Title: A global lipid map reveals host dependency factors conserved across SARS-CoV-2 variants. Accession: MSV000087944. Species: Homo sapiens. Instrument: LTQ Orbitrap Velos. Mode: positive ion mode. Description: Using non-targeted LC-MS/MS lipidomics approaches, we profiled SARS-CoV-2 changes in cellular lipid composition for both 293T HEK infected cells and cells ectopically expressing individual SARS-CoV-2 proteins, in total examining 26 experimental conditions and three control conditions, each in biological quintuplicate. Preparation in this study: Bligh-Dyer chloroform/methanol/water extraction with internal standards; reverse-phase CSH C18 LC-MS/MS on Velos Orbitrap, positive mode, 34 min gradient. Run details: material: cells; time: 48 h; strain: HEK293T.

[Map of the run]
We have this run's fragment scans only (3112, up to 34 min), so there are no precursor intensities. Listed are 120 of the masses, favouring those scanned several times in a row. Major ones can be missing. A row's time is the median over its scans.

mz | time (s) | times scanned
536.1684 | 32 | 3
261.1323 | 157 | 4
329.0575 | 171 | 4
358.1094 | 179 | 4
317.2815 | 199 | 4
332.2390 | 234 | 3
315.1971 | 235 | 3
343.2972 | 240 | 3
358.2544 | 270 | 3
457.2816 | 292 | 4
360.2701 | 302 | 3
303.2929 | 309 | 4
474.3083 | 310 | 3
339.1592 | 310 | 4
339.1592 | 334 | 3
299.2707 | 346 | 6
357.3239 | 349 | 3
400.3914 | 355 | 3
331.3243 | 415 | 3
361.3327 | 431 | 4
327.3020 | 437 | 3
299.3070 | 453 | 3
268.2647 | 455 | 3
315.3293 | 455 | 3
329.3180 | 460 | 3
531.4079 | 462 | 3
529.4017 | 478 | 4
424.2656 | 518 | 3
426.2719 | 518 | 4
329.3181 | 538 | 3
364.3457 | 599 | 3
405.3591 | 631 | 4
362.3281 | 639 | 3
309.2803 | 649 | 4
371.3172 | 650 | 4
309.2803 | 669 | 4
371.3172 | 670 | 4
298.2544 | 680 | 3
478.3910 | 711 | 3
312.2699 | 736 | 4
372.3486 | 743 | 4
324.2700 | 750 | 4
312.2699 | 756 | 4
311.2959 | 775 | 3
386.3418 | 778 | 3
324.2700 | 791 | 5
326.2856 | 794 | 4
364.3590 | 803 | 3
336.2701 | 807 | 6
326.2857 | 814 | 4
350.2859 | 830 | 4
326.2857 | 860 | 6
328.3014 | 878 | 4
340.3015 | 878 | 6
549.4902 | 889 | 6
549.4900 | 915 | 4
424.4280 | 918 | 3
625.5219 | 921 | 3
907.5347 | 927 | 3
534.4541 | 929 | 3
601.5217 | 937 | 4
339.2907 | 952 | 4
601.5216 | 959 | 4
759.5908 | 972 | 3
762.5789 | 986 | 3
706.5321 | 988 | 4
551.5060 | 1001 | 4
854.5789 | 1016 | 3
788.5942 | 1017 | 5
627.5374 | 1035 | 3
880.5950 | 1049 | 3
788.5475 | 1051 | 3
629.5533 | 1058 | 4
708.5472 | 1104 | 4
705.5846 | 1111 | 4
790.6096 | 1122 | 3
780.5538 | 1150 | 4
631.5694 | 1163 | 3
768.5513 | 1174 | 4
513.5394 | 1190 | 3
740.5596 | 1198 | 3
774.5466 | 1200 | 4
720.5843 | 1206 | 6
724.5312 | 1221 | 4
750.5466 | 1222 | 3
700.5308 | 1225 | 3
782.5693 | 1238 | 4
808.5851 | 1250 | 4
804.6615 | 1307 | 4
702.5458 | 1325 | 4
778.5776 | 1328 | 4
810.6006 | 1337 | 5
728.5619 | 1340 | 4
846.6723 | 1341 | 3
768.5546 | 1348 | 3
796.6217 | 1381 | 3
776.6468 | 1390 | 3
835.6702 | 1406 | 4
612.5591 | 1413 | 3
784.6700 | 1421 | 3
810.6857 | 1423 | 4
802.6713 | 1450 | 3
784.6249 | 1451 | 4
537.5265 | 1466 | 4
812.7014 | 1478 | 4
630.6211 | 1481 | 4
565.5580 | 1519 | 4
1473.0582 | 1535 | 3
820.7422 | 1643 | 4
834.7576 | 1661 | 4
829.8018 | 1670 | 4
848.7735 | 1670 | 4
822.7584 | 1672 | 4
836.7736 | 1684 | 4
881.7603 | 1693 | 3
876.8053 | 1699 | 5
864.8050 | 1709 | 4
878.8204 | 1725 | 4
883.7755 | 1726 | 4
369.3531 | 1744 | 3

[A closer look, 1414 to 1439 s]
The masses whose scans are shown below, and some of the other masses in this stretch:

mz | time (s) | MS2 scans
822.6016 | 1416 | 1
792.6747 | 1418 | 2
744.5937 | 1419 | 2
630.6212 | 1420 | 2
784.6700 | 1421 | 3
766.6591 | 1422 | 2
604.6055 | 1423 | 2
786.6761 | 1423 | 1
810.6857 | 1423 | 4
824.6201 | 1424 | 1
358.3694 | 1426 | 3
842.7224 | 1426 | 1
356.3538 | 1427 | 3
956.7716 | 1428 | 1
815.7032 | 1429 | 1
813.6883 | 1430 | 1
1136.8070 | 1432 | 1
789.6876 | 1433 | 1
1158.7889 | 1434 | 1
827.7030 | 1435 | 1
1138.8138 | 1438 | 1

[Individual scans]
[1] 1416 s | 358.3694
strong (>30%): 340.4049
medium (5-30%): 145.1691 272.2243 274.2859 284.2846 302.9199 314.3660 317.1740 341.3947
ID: Ion formula probably C22H48NO2+. Much of the strong signal is not assigned to this ion.

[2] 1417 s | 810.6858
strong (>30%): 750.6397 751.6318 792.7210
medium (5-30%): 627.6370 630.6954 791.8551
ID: Ion formula probably C48H92NO8+.

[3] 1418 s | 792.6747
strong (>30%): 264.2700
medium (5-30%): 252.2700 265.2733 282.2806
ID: Probably HexCer 42:2;O2, C48H91NO8, as [M+H-H2O]+. Estimated probability 0.82.
Fragment ions:
m/z 252.2700 C17H34N+
m/z 264.2700 C18H34N+
m/z 282.2806 C18H36NO+

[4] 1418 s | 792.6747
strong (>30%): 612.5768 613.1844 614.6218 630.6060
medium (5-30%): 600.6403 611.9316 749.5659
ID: Composition C48H90NO7+; not identified further. This scan alone may not settle the call.

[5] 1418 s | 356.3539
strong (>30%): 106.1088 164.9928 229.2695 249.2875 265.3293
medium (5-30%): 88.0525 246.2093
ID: Composition C22H46NO2+; not identified further. Much of the strong signal is not assigned to this ion.

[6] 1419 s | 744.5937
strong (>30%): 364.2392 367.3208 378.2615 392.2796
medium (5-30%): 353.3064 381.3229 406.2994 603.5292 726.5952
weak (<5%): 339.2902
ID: Ion formula probably C42H83NO7P+.

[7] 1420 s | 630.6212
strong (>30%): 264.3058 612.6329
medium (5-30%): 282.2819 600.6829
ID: Composition C42H80NO2+; not identified further. This scan alone may not settle the call. Much of the strong signal is not assigned to this ion.

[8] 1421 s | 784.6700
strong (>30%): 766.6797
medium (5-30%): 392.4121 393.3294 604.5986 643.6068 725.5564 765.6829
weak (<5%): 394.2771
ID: Ion formula probably C46H90NO8+. Much of the strong signal is not assigned to this ion.

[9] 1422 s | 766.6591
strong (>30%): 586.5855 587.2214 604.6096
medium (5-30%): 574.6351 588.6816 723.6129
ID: Composition C46H88NO7+; not identified further. This scan alone may not settle the call.

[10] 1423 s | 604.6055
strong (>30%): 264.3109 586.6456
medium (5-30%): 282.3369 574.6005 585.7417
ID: Composition C40H78NO2+; not identified further. This scan alone may not settle the call. Much of the strong signal is not assigned to this ion.

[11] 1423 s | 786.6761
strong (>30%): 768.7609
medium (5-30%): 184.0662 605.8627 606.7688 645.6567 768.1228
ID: Ion formula probably C46H90NO8+. What was isolated is the M+2 isotope of that ion.

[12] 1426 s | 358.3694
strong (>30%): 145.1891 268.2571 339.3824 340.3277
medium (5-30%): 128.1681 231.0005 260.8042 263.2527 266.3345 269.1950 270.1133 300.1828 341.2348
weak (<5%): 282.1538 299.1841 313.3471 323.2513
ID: Ion formula probably C22H48NO2+. Much of the strong signal is not assigned to this ion.

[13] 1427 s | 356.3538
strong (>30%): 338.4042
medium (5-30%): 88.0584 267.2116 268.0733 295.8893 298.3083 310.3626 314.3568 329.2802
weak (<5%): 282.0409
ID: Composition C22H46NO2+; not identified further. Much of the strong signal is not assigned to this ion.

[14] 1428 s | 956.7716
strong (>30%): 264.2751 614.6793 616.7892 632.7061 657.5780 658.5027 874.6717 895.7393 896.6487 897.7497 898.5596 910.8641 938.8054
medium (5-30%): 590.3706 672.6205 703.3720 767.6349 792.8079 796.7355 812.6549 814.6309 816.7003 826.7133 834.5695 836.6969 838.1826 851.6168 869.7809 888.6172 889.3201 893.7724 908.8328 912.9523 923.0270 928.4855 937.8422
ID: Ion formula probably C62H102NO6+. This scan alone may not settle the call.

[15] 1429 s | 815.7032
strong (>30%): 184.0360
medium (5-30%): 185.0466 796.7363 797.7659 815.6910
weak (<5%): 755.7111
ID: Ion formula probably C47H96N2O6P+.

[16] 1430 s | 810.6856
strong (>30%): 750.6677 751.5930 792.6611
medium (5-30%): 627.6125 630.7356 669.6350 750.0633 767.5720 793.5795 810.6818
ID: Ion formula probably C48H92NO8+.

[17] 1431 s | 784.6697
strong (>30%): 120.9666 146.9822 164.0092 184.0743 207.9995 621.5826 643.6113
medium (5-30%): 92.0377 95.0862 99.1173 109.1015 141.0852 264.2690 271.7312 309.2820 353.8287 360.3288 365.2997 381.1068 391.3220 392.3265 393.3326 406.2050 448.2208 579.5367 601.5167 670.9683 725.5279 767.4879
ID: Low-mass fragments fit 109.1015 C8H13+, 99.1173 C7H15+, 95.0862 C7H11+.

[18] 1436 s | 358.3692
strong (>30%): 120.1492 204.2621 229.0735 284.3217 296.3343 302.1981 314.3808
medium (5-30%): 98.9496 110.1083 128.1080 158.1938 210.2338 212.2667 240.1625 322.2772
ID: Ion formula probably C22H48NO2+. Much of the strong signal is not assigned to this ion.

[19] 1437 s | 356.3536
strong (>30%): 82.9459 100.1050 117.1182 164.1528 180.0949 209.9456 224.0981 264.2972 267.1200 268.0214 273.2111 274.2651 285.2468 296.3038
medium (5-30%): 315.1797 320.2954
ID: Ion formula probably C22H46NO2+. Much of the strong signal is not assigned to this ion.

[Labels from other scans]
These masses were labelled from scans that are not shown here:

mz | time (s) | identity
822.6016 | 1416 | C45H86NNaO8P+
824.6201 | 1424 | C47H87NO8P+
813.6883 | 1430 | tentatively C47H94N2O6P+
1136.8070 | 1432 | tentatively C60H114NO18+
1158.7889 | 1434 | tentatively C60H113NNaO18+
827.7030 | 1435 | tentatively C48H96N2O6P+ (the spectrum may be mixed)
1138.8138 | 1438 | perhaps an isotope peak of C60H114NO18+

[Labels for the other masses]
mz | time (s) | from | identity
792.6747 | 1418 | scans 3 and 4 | likely HexCer 42:2;O2, C48H91NO8 [M+H-H2O]+
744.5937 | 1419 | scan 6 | tentatively C42H83NO7P+
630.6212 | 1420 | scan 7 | probably C42H80NO2+ (the spectrum may be mixed)
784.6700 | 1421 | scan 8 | tentatively C46H90NO8+ (the spectrum may be mixed)
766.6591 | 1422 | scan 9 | probably C46H88NO7+
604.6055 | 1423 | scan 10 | probably C40H78NO2+ (the spectrum may be mixed)
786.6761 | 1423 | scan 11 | perhaps an isotope peak of C46H90NO8+
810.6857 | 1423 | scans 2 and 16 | tentatively C48H92NO8+
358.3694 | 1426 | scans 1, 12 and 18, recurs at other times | tentatively C22H48NO2+ (the spectrum may be mixed) (perhaps background, or a peak's tail)
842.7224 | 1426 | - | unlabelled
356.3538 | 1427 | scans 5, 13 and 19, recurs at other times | probably C22H46NO2+ (the spectrum may be mixed) (perhaps background, or a peak's tail)
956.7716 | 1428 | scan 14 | tentatively C62H102NO6+
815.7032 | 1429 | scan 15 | tentatively C47H96N2O6P+
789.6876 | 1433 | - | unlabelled